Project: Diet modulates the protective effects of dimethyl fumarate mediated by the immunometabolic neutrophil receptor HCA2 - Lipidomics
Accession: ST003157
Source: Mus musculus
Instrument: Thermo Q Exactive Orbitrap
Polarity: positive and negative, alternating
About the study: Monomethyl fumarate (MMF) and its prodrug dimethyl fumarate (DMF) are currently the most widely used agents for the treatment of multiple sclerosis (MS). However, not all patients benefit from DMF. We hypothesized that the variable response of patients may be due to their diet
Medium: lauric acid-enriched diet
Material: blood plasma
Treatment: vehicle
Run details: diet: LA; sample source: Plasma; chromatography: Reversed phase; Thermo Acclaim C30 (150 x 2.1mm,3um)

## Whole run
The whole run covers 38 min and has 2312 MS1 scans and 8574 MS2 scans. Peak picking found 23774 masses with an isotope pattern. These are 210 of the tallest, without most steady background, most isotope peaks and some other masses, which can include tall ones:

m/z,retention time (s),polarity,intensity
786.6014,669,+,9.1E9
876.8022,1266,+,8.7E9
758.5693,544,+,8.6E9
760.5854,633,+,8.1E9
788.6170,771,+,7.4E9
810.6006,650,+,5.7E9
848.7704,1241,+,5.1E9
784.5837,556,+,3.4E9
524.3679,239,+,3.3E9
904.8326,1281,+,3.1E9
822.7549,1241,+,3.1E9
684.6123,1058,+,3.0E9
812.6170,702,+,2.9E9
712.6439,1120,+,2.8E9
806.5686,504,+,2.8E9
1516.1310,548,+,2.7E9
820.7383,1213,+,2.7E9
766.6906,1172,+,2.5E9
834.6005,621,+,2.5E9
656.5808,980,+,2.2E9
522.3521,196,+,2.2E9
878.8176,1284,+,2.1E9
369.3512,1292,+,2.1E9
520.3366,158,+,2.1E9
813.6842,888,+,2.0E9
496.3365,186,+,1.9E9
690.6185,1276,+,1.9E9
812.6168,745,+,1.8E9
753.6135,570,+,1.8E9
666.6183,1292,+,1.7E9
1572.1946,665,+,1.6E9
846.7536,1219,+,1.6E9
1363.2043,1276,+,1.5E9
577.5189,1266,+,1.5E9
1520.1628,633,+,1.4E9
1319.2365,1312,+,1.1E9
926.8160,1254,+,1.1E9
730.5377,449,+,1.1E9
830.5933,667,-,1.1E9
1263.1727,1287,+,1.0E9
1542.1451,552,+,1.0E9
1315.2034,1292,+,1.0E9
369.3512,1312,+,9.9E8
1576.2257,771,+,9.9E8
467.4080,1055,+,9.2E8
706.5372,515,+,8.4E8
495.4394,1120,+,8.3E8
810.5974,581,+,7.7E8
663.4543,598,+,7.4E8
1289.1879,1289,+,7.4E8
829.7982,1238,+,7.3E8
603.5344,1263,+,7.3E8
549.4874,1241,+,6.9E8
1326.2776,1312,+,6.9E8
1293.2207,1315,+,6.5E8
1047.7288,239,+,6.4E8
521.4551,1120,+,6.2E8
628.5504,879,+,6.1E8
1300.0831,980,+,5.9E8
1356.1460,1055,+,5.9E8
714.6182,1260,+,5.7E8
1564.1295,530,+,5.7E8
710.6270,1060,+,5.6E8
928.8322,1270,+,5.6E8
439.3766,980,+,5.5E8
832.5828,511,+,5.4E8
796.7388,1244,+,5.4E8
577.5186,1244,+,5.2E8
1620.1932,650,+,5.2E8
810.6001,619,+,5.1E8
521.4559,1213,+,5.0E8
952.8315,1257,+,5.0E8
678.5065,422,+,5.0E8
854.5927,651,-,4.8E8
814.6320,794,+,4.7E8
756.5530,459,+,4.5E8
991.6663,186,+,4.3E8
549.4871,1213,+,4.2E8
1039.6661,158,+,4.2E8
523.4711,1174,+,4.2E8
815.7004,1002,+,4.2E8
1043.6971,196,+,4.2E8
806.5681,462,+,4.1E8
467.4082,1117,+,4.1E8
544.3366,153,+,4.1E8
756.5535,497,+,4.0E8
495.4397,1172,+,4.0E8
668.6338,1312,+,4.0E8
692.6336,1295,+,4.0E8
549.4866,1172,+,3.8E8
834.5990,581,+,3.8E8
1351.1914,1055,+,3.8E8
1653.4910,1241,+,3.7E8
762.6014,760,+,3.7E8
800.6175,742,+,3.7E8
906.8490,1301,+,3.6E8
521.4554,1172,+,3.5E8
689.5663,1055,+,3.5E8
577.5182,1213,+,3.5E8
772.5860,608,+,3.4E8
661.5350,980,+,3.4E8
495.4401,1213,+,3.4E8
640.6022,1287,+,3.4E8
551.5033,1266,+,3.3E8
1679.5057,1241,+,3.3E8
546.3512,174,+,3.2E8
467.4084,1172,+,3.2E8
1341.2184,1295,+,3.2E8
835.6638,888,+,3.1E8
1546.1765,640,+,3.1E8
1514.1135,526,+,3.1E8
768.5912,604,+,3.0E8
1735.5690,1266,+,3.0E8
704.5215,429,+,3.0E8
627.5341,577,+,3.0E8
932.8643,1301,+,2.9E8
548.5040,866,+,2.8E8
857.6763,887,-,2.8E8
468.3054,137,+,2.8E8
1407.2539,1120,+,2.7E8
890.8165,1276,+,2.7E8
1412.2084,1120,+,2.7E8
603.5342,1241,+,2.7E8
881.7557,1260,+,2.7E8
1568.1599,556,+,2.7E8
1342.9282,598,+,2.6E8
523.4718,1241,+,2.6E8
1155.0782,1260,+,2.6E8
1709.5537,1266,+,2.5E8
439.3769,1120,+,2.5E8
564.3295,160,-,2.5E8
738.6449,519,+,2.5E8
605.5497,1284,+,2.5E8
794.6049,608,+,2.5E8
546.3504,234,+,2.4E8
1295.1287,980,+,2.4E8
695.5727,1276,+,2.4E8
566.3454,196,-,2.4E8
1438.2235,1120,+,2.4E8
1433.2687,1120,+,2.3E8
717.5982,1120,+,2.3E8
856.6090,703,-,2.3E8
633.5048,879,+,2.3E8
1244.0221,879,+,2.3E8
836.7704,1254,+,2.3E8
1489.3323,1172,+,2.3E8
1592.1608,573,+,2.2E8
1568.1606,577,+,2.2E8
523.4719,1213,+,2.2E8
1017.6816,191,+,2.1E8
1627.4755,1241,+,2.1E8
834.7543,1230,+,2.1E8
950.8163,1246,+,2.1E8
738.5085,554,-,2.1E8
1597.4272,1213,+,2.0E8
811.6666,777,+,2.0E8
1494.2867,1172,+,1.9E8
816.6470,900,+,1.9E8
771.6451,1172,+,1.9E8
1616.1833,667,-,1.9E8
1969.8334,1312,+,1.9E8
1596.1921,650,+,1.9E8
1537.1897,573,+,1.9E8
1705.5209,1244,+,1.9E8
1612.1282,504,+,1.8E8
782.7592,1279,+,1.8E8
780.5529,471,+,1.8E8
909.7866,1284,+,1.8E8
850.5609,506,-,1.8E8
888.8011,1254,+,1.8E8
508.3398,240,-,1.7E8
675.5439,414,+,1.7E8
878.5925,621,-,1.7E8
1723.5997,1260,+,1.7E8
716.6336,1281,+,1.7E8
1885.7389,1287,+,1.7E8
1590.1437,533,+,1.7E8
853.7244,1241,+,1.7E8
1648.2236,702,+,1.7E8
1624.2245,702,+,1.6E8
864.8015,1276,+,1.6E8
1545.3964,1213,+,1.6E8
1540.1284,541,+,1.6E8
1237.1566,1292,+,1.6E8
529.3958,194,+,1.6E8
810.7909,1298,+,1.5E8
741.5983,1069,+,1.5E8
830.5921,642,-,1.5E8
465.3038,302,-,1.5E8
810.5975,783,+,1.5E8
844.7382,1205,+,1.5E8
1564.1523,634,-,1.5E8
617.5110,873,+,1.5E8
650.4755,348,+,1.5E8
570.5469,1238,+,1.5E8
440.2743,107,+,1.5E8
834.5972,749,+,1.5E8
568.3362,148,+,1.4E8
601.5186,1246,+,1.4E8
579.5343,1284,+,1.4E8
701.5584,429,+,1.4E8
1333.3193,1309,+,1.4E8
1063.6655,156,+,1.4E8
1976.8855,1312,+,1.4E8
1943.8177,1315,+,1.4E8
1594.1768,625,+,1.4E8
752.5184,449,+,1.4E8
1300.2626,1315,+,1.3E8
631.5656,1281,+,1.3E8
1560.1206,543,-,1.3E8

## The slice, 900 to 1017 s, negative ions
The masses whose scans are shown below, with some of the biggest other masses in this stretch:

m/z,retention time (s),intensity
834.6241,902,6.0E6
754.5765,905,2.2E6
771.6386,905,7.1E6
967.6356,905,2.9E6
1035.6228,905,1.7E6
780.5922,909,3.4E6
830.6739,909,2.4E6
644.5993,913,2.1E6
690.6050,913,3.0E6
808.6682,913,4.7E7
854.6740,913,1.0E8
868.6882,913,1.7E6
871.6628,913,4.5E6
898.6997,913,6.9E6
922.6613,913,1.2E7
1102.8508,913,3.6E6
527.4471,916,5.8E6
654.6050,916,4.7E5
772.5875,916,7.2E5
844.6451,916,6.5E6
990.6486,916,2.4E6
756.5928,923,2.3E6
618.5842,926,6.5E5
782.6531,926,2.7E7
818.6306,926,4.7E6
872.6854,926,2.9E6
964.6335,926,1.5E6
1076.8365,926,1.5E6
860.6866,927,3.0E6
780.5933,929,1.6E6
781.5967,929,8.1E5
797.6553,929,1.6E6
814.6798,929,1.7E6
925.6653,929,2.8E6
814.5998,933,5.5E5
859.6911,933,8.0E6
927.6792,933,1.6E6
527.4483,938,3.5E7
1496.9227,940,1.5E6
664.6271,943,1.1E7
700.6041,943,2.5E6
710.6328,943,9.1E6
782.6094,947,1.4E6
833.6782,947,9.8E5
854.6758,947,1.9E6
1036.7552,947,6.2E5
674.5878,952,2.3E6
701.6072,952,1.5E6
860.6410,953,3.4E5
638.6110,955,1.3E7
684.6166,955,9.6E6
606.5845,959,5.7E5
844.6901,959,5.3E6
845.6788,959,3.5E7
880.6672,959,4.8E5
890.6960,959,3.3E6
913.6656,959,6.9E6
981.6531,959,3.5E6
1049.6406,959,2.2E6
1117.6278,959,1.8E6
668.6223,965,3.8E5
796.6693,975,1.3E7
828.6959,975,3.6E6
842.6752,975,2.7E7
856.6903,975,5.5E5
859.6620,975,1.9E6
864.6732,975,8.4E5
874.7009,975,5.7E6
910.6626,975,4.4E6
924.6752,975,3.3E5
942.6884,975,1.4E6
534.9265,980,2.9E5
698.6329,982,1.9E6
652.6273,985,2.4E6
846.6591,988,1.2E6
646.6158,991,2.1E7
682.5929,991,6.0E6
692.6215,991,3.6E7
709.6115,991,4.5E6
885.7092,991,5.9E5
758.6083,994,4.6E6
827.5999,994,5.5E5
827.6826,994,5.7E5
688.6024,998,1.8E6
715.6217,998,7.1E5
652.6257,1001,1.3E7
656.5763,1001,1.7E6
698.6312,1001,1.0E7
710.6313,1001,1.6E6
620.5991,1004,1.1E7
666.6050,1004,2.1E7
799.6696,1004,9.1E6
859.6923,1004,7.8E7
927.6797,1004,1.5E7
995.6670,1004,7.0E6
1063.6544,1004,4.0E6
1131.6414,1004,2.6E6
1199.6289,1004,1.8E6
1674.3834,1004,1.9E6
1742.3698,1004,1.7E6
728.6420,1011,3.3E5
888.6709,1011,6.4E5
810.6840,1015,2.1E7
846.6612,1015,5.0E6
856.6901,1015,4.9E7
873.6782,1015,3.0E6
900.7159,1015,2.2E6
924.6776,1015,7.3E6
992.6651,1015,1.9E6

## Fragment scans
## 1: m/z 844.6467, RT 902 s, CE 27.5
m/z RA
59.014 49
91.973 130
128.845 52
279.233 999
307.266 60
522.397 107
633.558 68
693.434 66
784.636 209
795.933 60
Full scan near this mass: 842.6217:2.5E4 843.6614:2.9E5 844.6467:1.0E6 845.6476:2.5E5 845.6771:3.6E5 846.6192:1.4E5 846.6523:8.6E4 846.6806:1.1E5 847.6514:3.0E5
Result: Tentatively the lipid PC O-38:2 (C46H90NO7P, [M+HCOO]-). Estimated probability 0.69.
Peaks: 59.014 = C2H3O2- | 279.233 = C18H31O2- | 307.266 = C20H35O2- | 522.397 = C27H57NO6P-

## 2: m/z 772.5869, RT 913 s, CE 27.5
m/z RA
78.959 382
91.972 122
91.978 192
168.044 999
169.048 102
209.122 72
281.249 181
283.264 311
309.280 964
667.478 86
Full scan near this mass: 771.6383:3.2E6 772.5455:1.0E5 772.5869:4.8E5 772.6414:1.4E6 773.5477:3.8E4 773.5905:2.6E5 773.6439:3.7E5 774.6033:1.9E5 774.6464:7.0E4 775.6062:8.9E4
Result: Likely formula C43H84NO8P ([M-H]-, ion C43H83NO8P-). Estimated probability 0.75. The spectrum may be mixed.
Structure candidates for C43H84NO8P [M-H]-, most likely first: CCCCCCC=CCCCCCCCCCCCC(=O)OC(COC(=O)CCCCCCCCCCCCCCC)COP(=O)(O)OCCN(C)C (7%) | PE-NMe2(18:1(11Z)/18:0), CCCCCCC=CCCCCCCCCCC(=O)OCC(COP(=O)(O)OCCN(C)C)OC(=O)CCCCCCCCCCCCCCCCC (7%) | PE-NMe2(14:0/22:1(13Z)), CCCCCCCCC=CCCCCCCCCCCCC(=O)OC(COC(=O)CCCCCCCCCCCCC)COP(=O)(O)OCCN(C)C (5%) | PE-NMe2(20:1(11Z)/16:0), CCCCCCCCC=CCCCCCCCCCC(=O)OCC(COP(=O)(O)OCCN(C)C)OC(=O)CCCCCCCCCCCCCCC (4%) | none of these (77%)
Peaks: 78.959 = O3P- | 168.044 = C4H11NO4P- | 281.249 = C18H33O2- | 283.264 = C18H35O2- | 309.280 = C20H37O2-

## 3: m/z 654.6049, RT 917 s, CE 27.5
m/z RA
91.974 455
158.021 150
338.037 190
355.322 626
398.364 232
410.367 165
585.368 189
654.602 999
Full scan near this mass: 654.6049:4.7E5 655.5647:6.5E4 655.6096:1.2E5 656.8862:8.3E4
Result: Likely formula C40H81NO5 ([M-H]-, ion C40H80NO5-). Estimated probability 0.72.
Peaks: 355.322 = C22H43O3- | 398.364 = C24H48NO3- | 410.367 = C25H48NO3- | 654.602 = precursor

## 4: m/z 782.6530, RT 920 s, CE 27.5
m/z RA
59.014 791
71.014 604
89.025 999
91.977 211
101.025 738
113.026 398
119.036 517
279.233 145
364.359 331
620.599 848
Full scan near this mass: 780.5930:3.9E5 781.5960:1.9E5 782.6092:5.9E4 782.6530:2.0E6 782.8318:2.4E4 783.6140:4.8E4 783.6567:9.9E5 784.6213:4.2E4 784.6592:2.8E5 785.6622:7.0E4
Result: Lipid HexCer 40:1;O2 (C46H89NO8, [M-H]-); chains and positions are not fixed. Estimated probability 0.90.
Peaks: 59.014 = C2H3O2- | 71.014 = C3H3O2- | 89.025 = C3H5O3- | 101.025 = C4H5O3- | 113.026 = C5H5O3- | 119.036 = C4H7O4- | 279.233 = C18H31O2- | 364.359 = C24H46NO- | 620.599 = C40H78NO3- (loss of C6H10O5)

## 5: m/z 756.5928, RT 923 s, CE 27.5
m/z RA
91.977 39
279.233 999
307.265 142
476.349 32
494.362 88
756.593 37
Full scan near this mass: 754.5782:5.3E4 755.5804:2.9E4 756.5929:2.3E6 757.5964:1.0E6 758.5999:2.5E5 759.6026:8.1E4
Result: Likely formula C43H84NO7P ([M-H]-, ion C43H83NO7P-). Estimated probability 0.99. Likely class: Glycerophospholipids.
Peaks: 279.233 = C18H31O2- | 307.265 = C20H35O2- | 494.362 = C25H53NO6P- | 756.593 = precursor

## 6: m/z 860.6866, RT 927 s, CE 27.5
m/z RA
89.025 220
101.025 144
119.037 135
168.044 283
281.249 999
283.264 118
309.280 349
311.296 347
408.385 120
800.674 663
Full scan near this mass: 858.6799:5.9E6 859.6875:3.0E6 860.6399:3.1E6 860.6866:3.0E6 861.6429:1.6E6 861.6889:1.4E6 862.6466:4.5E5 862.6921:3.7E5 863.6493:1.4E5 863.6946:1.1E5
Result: Fragments with one fitting formula: 89.025 C3H5O3-. Often a marker: 89.025 (lactate); isomers are possible. Formula: undetermined. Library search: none. The spectrum may be mixed.

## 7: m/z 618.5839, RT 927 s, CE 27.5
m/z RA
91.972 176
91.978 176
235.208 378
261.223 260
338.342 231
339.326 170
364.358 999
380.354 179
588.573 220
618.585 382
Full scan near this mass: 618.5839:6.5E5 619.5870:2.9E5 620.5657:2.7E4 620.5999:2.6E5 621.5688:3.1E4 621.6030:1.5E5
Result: Ion formula C40H76NO3-; adduct and structure open. Estimated probability 1.00.
Peaks: 235.208 = C16H27O- | 261.223 = C18H29O- | 338.342 = C22H44NO- | 339.326 = C22H43O2- | 364.358 = C24H46NO- | 380.354 = C24H46NO2- | 588.573 = C39H74NO2- (loss of CH2O) | 618.585 = precursor

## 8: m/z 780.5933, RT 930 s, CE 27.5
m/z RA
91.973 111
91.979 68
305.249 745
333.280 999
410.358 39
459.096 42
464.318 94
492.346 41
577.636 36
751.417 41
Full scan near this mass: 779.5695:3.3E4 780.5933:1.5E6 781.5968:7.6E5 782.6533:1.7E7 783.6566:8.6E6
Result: Likely formula C45H84NO7P ([M-H]-, ion C45H83NO7P-). Estimated probability 0.95.
Peaks: 305.249 = C20H33O2- | 333.280 = C22H37O2- | 464.318 = C23H47NO6P- | 492.346 = C25H51NO6P-

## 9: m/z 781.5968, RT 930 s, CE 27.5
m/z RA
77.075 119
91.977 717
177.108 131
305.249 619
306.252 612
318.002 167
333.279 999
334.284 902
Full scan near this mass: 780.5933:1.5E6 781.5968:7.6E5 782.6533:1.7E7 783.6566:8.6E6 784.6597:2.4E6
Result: Likely the lipid PE O-40:4 (C45H84NO7P, [M-H]-). What was isolated is the M+1 isotope of that ion. Estimated probability 0.89.

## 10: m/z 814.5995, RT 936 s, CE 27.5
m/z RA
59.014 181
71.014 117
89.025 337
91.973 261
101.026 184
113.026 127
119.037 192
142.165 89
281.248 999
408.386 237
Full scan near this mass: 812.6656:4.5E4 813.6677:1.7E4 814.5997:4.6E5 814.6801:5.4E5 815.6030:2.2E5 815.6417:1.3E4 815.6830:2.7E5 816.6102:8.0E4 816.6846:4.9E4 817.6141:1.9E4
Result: Fragments with one fitting formula: 113.026 C5H5O3-, 89.025 C3H5O3-, 71.014 C3H3O2-, 59.014 C2H3O2-. Often a marker: 89.025 (lactate); isomers are possible. Formula: undetermined. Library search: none. The spectrum may be mixed.

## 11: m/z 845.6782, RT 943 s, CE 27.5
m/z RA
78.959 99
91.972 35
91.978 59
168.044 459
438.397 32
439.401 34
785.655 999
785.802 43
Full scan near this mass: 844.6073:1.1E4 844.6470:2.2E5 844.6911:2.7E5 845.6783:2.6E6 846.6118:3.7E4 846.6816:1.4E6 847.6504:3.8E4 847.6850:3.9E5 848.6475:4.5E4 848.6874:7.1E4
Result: [M+HCOO]- of SM 41:1;O2, C46H93N2O6P (rule-based lipid annotation). Only the total of carbons and double bonds is known.
Peaks: 78.959 = O3P- | 168.044 = C4H11NO4P- | 785.655 = C45H90N2O6P- (loss of C2H4O2)

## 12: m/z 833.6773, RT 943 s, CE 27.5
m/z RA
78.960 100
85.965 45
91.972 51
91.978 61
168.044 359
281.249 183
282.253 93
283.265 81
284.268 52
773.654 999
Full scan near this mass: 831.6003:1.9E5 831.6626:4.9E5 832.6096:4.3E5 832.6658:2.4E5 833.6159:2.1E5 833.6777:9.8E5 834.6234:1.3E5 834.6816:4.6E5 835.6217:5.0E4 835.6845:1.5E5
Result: sphingomyelin; SM 40:0;O2; C45H93N2O6P; [M+HCOO]-.
Peaks: 78.960 = O3P- | 168.044 = C4H11NO4P- | 281.249 = C18H33O2- | 283.265 = C18H35O2- | 773.654 = C44H90N2O6P- (loss of C2H4O2)

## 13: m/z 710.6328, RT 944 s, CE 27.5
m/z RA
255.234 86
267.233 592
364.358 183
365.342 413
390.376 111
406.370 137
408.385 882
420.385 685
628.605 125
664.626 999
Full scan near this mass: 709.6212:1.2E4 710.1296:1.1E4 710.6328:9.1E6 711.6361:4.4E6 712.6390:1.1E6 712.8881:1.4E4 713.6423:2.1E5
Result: Ion formula C43H84NO6-; adduct and structure open. Estimated probability 1.00.
Peaks: 255.234 = C16H31O2- | 267.233 = C17H31O2- | 364.358 = C24H46NO- | 365.342 = C24H45O2- | 390.376 = C26H48NO- | 406.370 = C26H48NO2- | 408.385 = C26H50NO2- | 420.385 = C27H50NO2- | 628.605 = C42H78NO2- | 664.626 = C42H82NO4- (loss of CH2O2)

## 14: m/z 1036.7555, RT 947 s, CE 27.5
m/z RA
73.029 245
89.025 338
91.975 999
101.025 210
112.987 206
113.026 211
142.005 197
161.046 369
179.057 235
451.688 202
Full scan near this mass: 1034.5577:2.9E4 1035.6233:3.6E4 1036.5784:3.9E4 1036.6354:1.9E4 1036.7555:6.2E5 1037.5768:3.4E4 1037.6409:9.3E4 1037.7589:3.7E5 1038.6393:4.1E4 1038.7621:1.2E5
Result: Fragments with one fitting formula: 113.026 C5H5O3-, 101.025 C4H5O3-, 89.025 C3H5O3-, 73.029 C3H5O2-. Often a marker: 113.026 (hexuronic acid or hexose fragment), 89.025 (lactate); isomers are possible. Formula: undetermined. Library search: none.

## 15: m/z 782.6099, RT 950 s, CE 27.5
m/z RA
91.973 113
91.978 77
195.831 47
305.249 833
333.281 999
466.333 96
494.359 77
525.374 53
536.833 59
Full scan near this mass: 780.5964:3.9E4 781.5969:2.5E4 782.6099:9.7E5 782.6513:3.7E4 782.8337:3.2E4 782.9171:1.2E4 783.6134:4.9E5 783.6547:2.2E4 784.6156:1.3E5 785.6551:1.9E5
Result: Likely formula C45H86NO7P ([M-H]-, ion C45H85NO7P-). Estimated probability 0.99.
Peaks: 305.249 = C20H33O2- | 333.281 = C22H37O2- | 466.333 = C23H49NO6P- | 494.359 = C25H53NO6P- | 525.374 = C30H54O5P-

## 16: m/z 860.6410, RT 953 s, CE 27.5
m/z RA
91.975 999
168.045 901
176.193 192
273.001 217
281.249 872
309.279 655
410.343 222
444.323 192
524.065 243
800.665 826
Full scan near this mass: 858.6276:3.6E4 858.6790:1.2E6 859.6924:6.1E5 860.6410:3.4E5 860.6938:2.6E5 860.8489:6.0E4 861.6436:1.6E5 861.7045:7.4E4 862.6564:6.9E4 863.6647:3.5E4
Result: Likely formula C46H90NO8P ([M+HCOO]-, ion C47H91NO10P-). Estimated probability 0.72.
Peaks: 168.045 = C4H11NO4P- | 273.001 = C6H10O10P- | 281.249 = C18H33O2- | 309.279 = C20H37O2- | 444.323 = C24H47NO4P-

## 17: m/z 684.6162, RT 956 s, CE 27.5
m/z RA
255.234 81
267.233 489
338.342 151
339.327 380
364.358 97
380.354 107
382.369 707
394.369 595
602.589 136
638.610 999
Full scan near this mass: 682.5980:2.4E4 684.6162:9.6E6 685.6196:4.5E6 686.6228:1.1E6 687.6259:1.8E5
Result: Ion formula C41H82NO6-; adduct and structure open. Estimated probability 1.00.
Peaks: 255.234 = C16H31O2- | 267.233 = C17H31O2- | 338.342 = C22H44NO- | 339.327 = C22H43O2- | 364.358 = C24H46NO- | 380.354 = C24H46NO2- | 382.369 = C24H48NO2- | 394.369 = C25H48NO2- | 602.589 = C40H76NO2- | 638.610 = C40H80NO4- (loss of CH2O2)

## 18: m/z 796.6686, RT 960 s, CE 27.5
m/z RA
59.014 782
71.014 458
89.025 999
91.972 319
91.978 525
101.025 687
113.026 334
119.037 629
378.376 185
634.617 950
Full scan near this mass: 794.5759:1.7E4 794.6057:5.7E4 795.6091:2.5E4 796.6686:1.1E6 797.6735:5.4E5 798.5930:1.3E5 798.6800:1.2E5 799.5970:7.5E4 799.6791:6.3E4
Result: Likely formula C47H91NO8 ([M-H]-, ion C47H90NO8-). Estimated probability 0.96.
Peaks: 59.014 = C2H3O2- | 71.014 = C3H3O2- | 89.025 = C3H5O3- | 101.025 = C4H5O3- | 113.026 = C5H5O3- | 119.037 = C4H7O4- | 378.376 = C25H48NO- | 634.617 = C41H80NO3- (loss of C6H10O5)

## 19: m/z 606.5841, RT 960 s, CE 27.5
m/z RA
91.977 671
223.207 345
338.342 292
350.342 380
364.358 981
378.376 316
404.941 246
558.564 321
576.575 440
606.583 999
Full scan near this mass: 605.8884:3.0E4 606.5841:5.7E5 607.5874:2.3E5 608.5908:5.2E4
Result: Ion formula C39H76NO3-; adduct and structure open. Estimated probability 1.00.
Peaks: 223.207 = C15H27O- | 338.342 = C22H44NO- | 350.342 = C23H44NO- | 364.358 = C24H46NO- | 378.376 = C25H48NO- | 558.564 = C38H72NO- (loss of CH4O2) | 576.575 = C38H74NO2- (loss of CH2O) | 606.583 = precursor

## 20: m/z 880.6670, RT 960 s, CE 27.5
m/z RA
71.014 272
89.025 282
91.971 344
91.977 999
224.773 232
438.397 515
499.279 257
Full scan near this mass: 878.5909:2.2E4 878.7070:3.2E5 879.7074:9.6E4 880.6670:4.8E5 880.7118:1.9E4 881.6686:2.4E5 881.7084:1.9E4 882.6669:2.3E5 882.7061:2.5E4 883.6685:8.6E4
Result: Tentative composition C48H95ClNO10-. Another ion of the same compound would help confirm this. Some main peaks are unassigned, so the spectrum may be mixed.

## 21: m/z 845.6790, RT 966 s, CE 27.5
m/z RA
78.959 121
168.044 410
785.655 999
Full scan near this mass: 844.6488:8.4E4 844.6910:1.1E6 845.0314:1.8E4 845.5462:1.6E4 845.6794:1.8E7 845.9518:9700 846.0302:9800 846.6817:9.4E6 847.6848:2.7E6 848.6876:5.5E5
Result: Level 3: SM 41:1;O2 | C46H93N2O6P | [M+HCOO]-. Only the total of carbons and double bonds is known.
Peaks: 78.959 = O3P- | 168.044 = C4H11NO4P- | 785.655 = C45H90N2O6P- (loss of C2H4O2)

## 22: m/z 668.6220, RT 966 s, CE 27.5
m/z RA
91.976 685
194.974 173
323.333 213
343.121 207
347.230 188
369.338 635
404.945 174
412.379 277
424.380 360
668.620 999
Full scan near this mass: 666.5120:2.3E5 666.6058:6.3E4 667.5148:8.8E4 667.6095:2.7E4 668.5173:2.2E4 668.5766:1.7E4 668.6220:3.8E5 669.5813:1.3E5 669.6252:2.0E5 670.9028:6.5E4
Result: Tentative formulas, best first: C41H82NO5- 0.62. Under C41H82NO5-: peaks explained: 424.380 C26H50NO3-, 412.379 C25H50NO3-, 369.338 C23H45O3-, 323.333 C22H43O-. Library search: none.

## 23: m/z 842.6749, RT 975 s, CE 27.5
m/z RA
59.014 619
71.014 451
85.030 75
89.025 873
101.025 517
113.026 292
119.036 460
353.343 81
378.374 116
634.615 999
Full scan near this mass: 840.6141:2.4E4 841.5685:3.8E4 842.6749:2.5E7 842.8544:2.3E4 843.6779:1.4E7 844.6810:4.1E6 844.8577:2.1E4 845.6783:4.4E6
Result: This mass peaks at the same time as that of scan 18, and together they fit one molecule, C47H91NO8, as [M-H]- there and [M+HCOO]- here. That would make the ion C48H92NO10-.
Peaks: 59.014 = C2H3O2- | 71.014 = C3H3O2- | 85.030 = C4H5O2- | 89.025 = C3H5O3- | 101.025 = C4H5O3- | 113.026 = C5H5O3- | 119.036 = C4H7O4- | 353.343 = C23H45O2- | 378.374 = C25H48NO- | 634.615 = C41H80NO3-

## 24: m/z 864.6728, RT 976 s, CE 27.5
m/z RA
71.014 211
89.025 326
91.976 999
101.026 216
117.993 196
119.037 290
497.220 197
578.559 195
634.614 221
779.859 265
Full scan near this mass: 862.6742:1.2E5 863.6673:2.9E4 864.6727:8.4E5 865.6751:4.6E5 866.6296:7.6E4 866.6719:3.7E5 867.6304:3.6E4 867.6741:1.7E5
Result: Fragments with one fitting formula: 89.025 C3H5O3-, 71.014 C3H3O2-. Often a marker: 89.025 (lactate); isomers are possible. Formula: undetermined. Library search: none.

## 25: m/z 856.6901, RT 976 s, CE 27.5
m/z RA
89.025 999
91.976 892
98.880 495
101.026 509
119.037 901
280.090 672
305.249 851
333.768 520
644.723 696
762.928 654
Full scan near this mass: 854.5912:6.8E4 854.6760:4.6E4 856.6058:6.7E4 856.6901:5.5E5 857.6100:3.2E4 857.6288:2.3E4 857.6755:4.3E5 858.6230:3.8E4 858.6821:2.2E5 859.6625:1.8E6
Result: Likely the lipid HexCer 43:1;O4 (C49H95NO10, [M-H]-). Estimated probability 0.75.
Peaks: 89.025 = C3H5O3- | 101.026 = C4H5O3- | 305.249 = C20H33O2-

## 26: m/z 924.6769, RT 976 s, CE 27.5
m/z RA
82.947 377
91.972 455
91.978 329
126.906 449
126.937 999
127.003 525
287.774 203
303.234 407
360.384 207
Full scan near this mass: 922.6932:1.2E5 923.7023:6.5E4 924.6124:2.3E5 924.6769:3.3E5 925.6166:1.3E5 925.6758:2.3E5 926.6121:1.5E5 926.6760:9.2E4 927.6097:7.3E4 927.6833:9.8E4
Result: Comes out with scan 25, and together they fit one molecule, C49H95NO10, as [M-H]- there and [M-H+HCOONa]- here. The ion is then C50H95NNaO12-.

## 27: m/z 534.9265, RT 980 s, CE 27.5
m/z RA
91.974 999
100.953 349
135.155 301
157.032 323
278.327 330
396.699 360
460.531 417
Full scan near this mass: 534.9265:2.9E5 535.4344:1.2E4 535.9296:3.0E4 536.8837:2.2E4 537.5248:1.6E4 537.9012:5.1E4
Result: Reads as inorganic or metal-containing ion. Estimated probability 0.65.

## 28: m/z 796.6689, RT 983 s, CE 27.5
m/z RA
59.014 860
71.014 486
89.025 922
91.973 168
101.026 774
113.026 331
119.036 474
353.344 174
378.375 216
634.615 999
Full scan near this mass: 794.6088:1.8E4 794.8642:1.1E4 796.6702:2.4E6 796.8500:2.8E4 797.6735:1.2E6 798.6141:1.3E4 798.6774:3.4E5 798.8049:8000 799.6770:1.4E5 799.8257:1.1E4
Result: Likely formula C47H91NO8 ([M-H]-, ion C47H90NO8-). Estimated probability 0.96.
Peaks: 59.014 = C2H3O2- | 71.014 = C3H3O2- | 89.025 = C3H5O3- | 101.026 = C4H5O3- | 113.026 = C5H5O3- | 119.036 = C4H7O4- | 353.344 = C23H45O2- | 378.375 = C25H48NO- | 634.615 = C41H80NO3- (loss of C6H10O5)

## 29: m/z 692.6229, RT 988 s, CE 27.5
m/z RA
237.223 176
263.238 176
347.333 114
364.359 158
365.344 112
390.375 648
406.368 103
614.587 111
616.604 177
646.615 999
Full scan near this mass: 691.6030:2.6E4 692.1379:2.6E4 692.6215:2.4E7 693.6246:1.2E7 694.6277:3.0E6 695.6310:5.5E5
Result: Ion formula C43H82NO5-; adduct and structure open. Estimated probability 1.00.
Peaks: 237.223 = C16H29O- | 263.238 = C18H31O- | 347.333 = C24H43O- | 364.359 = C24H46NO- | 365.344 = C24H45O2- | 390.375 = C26H48NO- | 406.368 = C26H48NO2- | 616.604 = C41H78NO2- (loss of C2H4O3) | 646.615 = C42H80NO3- (loss of CH2O2)

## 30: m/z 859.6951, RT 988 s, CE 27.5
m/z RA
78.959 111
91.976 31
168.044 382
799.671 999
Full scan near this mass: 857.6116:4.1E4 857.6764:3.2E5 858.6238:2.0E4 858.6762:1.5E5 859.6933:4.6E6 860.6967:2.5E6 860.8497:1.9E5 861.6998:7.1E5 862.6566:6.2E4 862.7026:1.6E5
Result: SM 42:1;O2, C47H95N2O6P, [M+HCOO]-; sphingomyelin by its class-specific fragments. Only the total of carbons and double bonds is known.
Peaks: 78.959 = O3P- | 168.044 = C4H11NO4P- | 799.671 = C46H92N2O6P- (loss of C2H4O2)

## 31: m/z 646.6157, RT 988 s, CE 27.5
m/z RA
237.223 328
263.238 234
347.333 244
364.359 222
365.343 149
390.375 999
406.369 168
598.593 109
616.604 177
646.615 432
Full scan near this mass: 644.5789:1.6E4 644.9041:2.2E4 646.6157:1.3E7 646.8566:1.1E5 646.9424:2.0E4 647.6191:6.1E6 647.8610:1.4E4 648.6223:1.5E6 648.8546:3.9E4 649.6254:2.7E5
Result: Comes out with scan 29, and the two masses fit one molecule, C42H81NO3, as [M+HCOO]- there and [M-H]- here. So this ion is probably C42H80NO3-.
Peaks: 237.223 = C16H29O- | 263.238 = C18H31O- | 347.333 = C24H43O- | 364.359 = C24H46NO- | 365.343 = C24H45O2- | 390.375 = C26H48NO- | 406.369 = C26H48NO2- | 598.593 = C41H76NO- (loss of CH4O2) | 616.604 = C41H78NO2- (loss of CH2O) | 646.615 = precursor

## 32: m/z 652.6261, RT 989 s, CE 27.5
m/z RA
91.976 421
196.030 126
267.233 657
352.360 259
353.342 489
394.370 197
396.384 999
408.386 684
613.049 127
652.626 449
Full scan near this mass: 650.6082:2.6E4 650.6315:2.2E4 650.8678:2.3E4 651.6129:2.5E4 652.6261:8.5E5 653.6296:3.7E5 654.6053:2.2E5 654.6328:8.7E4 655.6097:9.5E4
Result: Tentatively the lipid Cer 41:0;O3 (C41H83NO4, [M-H]-). Estimated probability 0.61.
Peaks: 267.233 = C17H31O2- | 352.360 = C23H46NO- | 353.342 = C23H45O2- | 394.370 = C25H48NO2- | 396.384 = C25H50NO2- | 408.386 = C26H50NO2- | 652.626 = precursor

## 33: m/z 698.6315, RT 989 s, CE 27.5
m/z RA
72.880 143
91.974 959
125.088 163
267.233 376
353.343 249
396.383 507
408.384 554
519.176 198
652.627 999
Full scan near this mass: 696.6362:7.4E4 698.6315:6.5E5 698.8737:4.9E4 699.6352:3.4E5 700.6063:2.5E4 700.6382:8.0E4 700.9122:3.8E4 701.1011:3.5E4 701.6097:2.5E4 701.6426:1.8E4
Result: Elutes with scan 32, and together they fit one molecule, C41H83NO4, as [M-H]- there and [M+HCOO]- here. So this ion is probably C42H84NO6-.
Peaks: 267.233 = C17H31O2- | 353.343 = C23H45O2- | 396.383 = C25H50NO2- | 408.384 = C26H50NO2- | 652.627 = C41H82NO4- (loss of CH2O2)

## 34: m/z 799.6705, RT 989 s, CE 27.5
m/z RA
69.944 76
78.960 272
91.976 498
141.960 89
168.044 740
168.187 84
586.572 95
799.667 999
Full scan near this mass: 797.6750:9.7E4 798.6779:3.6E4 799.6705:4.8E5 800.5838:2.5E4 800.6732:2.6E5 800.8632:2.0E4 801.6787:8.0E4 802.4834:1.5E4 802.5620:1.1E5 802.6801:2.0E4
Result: Comes out with scan 30, whose fragments include this mass, so it may be a piece formed before the scan. Going by this scan only: Likely formula C46H93N2O6P ([M-H]-, ion C46H92N2O6P-). Estimated probability 0.81.
Peaks: 78.960 = O3P- | 168.044 = C4H11NO4P- | 799.667 = precursor

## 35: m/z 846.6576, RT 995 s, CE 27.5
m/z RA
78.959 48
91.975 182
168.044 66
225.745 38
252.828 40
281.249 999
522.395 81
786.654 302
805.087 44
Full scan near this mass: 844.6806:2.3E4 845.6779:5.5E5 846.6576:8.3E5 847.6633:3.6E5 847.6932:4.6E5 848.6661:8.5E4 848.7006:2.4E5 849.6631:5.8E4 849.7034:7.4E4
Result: Likely formula C46H92NO7P ([M+HCOO]-, ion C47H93NO9P-). Estimated probability 0.93. Likely class: Glycerophospholipids.
Peaks: 78.959 = O3P- | 168.044 = C4H11NO4P- | 281.249 = C18H33O2- | 522.395 = C27H57NO6P-

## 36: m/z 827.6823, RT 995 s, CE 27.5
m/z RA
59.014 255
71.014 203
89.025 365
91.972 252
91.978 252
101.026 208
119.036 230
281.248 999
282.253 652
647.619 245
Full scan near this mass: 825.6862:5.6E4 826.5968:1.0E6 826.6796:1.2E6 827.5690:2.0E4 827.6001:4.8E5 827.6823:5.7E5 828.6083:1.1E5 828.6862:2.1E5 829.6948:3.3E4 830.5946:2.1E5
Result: Mass differences fit C6H12O6 to 647.619. Fragments with one fitting formula: 89.025 C3H5O3-, 71.014 C3H3O2-, 59.014 C2H3O2-. Often a marker: 89.025 (lactate); isomers are possible. Formula: undetermined. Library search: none.

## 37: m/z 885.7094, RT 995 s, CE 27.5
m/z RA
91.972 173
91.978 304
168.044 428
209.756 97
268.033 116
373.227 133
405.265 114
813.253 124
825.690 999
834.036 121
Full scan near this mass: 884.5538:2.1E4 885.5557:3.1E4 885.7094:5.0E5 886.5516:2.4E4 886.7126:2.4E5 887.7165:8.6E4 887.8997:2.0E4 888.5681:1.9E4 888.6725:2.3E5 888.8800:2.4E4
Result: Lipid: SM 44:2;O2 (C49H97N2O6P, [M+HCOO]-). Sum composition; the individual chains are not resolved.
Peaks: 168.044 = C4H11NO4P- | 825.690 = C48H94N2O6P- (loss of C2H4O2)

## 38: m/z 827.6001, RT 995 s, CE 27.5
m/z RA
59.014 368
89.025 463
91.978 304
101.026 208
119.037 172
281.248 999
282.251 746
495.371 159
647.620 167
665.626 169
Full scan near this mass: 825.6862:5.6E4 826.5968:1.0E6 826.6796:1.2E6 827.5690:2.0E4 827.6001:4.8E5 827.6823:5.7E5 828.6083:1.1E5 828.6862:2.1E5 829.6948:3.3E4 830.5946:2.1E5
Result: Fragments with one fitting formula: 89.025 C3H5O3-, 59.014 C2H3O2-. Often a marker: 89.025 (lactate); isomers are possible. Formula: undetermined. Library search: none. The spectrum may be mixed.

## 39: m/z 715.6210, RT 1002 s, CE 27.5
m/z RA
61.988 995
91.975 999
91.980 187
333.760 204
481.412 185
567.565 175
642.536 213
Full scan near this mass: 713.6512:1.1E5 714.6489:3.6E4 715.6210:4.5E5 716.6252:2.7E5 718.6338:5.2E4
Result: Tentative formulas, best first: C41H83N2O7- 0.16. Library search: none.

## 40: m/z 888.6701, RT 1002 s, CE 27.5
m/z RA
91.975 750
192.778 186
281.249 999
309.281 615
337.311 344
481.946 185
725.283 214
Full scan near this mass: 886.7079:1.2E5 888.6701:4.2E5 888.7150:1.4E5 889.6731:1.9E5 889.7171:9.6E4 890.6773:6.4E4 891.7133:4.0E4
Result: Likely formula C48H94NO8P ([M+HCOO]-, ion C49H95NO10P-). Estimated probability 0.80.
Peaks: 281.249 = C18H33O2- | 309.281 = C20H37O2- | 337.311 = C22H41O2-

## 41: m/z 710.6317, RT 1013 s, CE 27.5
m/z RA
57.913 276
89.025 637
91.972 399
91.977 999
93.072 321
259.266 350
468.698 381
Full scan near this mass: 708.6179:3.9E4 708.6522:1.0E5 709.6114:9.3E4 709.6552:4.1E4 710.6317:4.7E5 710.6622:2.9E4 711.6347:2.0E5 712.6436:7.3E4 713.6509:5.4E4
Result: Tentative composition C43H84NO6-. Some main peaks are unassigned, so the spectrum may be mixed.

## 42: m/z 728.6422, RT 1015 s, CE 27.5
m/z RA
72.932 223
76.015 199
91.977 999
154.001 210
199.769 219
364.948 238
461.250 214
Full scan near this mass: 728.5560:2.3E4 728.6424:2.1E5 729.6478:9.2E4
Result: Ion formula C43H86NO7-; adduct and structure open. Another ion of the same compound would help confirm this. Some main peaks are unassigned, so the spectrum may be mixed.

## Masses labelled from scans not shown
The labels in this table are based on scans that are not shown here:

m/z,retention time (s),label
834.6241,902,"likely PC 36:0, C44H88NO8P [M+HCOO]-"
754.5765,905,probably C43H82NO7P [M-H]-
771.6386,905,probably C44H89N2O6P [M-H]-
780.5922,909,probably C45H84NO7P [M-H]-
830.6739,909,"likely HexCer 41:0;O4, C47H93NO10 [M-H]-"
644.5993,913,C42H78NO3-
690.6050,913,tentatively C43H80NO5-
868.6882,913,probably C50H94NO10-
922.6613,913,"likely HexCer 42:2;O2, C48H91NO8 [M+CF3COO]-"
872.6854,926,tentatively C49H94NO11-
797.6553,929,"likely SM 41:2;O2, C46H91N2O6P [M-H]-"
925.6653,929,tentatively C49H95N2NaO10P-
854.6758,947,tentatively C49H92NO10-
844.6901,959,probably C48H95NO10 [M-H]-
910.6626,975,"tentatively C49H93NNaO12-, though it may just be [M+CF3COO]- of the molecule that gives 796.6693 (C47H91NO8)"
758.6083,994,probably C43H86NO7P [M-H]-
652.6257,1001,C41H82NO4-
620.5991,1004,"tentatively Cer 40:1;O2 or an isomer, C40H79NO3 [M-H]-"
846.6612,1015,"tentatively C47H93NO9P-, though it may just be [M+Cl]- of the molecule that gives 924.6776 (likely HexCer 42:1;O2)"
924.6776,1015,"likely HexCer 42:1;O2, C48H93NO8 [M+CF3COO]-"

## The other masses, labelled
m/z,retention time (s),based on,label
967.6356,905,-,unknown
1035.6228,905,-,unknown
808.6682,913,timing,probably [M-H]- of the molecule that gives 922.6613 (likely HexCer 42:2;O2)
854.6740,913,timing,probably [M+HCOO]- of the molecule that gives 922.6613 (likely HexCer 42:2;O2)
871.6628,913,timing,probably [M+NO3]- of the molecule that gives 922.6613 (likely HexCer 42:2;O2)
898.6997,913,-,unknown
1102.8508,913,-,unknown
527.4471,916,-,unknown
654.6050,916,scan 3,probably C40H81NO5 [M-H]-
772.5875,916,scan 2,probably C43H84NO8P [M-H]- (the spectrum may be mixed)
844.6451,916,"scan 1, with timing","tentatively PC O-38:2, C46H90NO7P [M+HCOO]-, though it may just be [M+Cl]- of the molecule that gives 922.6613 (likely HexCer 42:2;O2)"
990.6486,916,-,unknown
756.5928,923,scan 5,probably C43H84NO7P [M-H]-
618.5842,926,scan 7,C40H76NO3-
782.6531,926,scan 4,"HexCer 40:1;O2, C46H89NO8 [M-H]-"
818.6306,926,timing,probably [M+Cl]- of the molecule that gives 782.6531 (HexCer 40:1;O2)
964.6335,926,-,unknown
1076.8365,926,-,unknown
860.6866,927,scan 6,unknown
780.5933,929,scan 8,probably C45H84NO7P [M-H]-
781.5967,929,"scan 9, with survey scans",probably an isotope peak of 780.5933
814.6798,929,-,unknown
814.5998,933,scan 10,unknown
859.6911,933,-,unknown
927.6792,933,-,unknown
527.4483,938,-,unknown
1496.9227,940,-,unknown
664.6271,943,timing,probably [M-H]- of the molecule that gives 710.6328 (C42H83NO4)
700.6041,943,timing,probably [M+Cl]- of the molecule that gives 710.6328 (C42H83NO4)
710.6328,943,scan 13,"C43H84NO6-, which with 664.6271 and 700.6041 fits [M+HCOO]- of C42H83NO4"
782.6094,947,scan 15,probably C45H86NO7P [M-H]-
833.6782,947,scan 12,"SM 40:0;O2, C45H93N2O6P [M+HCOO]-"
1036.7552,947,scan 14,unknown
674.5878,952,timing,probably [M+Cl]- of the molecule that gives 684.6166 (C40H81NO4)
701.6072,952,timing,probably [M+NO3]- of the molecule that gives 684.6166 (C40H81NO4)
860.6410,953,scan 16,probably C46H90NO8P [M+HCOO]-
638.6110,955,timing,probably [M-H]- of the molecule that gives 684.6166 (C40H81NO4)
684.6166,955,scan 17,"C41H82NO6-, which with 638.6110, 674.5878 and 701.6072 fits [M+HCOO]- of C40H81NO4"
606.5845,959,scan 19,C39H76NO3-
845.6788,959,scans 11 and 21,"SM 41:1;O2, C46H93N2O6P [M+HCOO]-"
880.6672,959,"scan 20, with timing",probably [M+Cl]- of the molecule that gives 844.6901 (C48H95NO10)
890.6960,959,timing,probably [M+HCOO]- of the molecule that gives 844.6901 (C48H95NO10)
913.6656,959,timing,probably [M+HCOO+HCOONa]- of the molecule that gives 845.6788 (SM 41:1;O2)
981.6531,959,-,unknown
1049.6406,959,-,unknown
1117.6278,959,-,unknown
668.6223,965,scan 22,unknown
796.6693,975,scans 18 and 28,probably C47H91NO8 [M-H]-
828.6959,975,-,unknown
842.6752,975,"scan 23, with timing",probably [M+HCOO]- of the molecule that gives 796.6693 (C47H91NO8)
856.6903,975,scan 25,"likely HexCer 43:1;O4, C49H95NO10 [M-H]-"
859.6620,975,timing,probably [M+NO3]- of the molecule that gives 796.6693 (C47H91NO8)
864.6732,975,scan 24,unknown
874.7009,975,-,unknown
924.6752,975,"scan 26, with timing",probably [M-H+HCOONa]- of the molecule that gives 856.6903 (likely HexCer 43:1;O4)
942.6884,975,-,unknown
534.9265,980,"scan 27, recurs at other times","probably an inorganic or metal-containing ion (perhaps background, or a peak's tail)"
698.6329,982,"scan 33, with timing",probably [M+HCOO]- of the molecule that gives 652.6273 (tentatively Cer 41:0;O3)
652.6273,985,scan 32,"tentatively Cer 41:0;O3, C41H83NO4 [M-H]-"
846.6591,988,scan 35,probably C46H92NO7P [M+HCOO]-
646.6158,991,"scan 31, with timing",probably [M-H]- of the molecule that gives 692.6215 (C42H81NO3)
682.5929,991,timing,probably [M+Cl]- of the molecule that gives 692.6215 (C42H81NO3)
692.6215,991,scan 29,"C43H82NO5-, which with 646.6158, 682.5929 and 709.6115 fits [M+HCOO]- of C42H81NO3"
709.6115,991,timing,probably [M+NO3]- of the molecule that gives 692.6215 (C42H81NO3)
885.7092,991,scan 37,"SM 44:2;O2, C49H97N2O6P [M+HCOO]-"
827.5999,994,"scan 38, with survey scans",probably an isotope peak of 826.5964
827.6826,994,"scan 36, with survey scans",probably an isotope peak of 826.6794
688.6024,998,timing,probably [M+Cl]- of the molecule that gives 652.6257 (C41H83NO4)
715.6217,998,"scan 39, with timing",probably [M+NO3]- of the molecule that gives 652.6257 (C41H83NO4)
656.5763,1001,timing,probably [M+Cl]- of the molecule that gives 620.5991 (tentatively Cer 40:1;O2 or an isomer)
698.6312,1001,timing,probably [M+HCOO]- of the molecule that gives 652.6257 (C41H83NO4)
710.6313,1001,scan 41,tentatively C43H84NO6- (the spectrum may be mixed)
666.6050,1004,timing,probably [M+HCOO]- of the molecule that gives 620.5991 (tentatively Cer 40:1;O2 or an isomer)
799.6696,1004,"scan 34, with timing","C46H92N2O6P-, probably an in-source fragment of the molecule that gives 859.6923 (SM 42:1;O2)"
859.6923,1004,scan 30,"SM 42:1;O2, C47H95N2O6P [M+HCOO]-"
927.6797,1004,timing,probably [M+HCOO+HCOONa]- of the molecule that gives 859.6923 (SM 42:1;O2)
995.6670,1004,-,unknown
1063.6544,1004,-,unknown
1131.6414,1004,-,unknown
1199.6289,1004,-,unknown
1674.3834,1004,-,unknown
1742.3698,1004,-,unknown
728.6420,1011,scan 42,probably C43H86NO7- (the spectrum may be mixed)
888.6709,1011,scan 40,probably C48H94NO8P [M+HCOO]-
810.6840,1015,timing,probably [M-H]- of the molecule that gives 924.6776 (likely HexCer 42:1;O2)
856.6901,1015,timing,probably [M+HCOO]- of the molecule that gives 924.6776 (likely HexCer 42:1;O2)
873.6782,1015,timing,probably [M+NO3]- of the molecule that gives 924.6776 (likely HexCer 42:1;O2)
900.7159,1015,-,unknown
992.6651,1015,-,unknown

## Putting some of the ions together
- At 913 s, 4 masses probably come from one molecule, likely HexCer 42:2;O2 (C48H91NO8): 922.6613 [M+CF3COO]-, 808.6682 [M-H]-, 854.6740 [M+HCOO]- and 871.6628 [M+NO3]-.
- At 926 s, 2 masses probably come from one molecule, HexCer 40:1;O2 (C46H89NO8): 782.6531 [M-H]- and 818.6306 [M+Cl]-.
- At 943 s, 3 masses probably come from one molecule, C42H83NO4: 710.6328 [M+HCOO]-, 664.6271 [M-H]- and 700.6041 [M+Cl]-.
- At 955 s, 4 masses probably come from one molecule, C40H81NO4: 684.6166 [M+HCOO]-, 638.6110 [M-H]-, 674.5878 [M+Cl]- and 701.6072 [M+NO3]-.
- At 959 s, 2 masses probably come from one molecule, SM 41:1;O2 (C46H93N2O6P): 845.6788 [M+HCOO]- and 913.6656 [M+HCOO+HCOONa]-.
- At 959 s, 3 masses probably come from one molecule, C48H95NO10: 844.6901 [M-H]-, 890.6960 [M+HCOO]- and 880.6672 [M+Cl]-.
- At 975 s, 2 masses probably come from one molecule, likely HexCer 43:1;O4 (C49H95NO10): 856.6903 [M-H]- and 924.6752 [M-H+HCOONa]-.
- At 975 s, 3 masses probably come from one molecule, C47H91NO8: 796.6693 [M-H]-, 842.6752 [M+HCOO]- and 859.6620 [M+NO3]-.
- At 985 s, 2 masses probably come from one molecule, tentatively Cer 41:0;O3 (C41H83NO4): 652.6273 [M-H]- and 698.6329 [M+HCOO]-.
- At 991 s, 4 masses probably come from one molecule, C42H81NO3: 692.6215 [M+HCOO]-, 646.6158 [M-H]-, 682.5929 [M+Cl]- and 709.6115 [M+NO3]-.
- At 1001 s, 4 masses probably come from one molecule, C41H83NO4: 652.6257 [M-H]-, 698.6312 [M+HCOO]-, 688.6024 [M+Cl]- and 715.6217 [M+NO3]-.
- At 1004 s, 3 masses probably come from one molecule, SM 42:1;O2 (C47H95N2O6P): 859.6923 [M+HCOO]-, 927.6797 [M+HCOO+HCOONa]- and 799.6696 fragment.
- At 1004 s, 3 masses probably come from one molecule, tentatively Cer 40:1;O2 or an isomer (C40H79NO3): 620.5991 [M-H]-, 666.6050 [M+HCOO]- and 656.5763 [M+Cl]-.
- At 1015 s, 4 masses probably come from one molecule, likely HexCer 42:1;O2 (C48H93NO8): 924.6776 [M+CF3COO]-, 810.6840 [M-H]-, 856.6901 [M+HCOO]- and 873.6782 [M+NO3]-.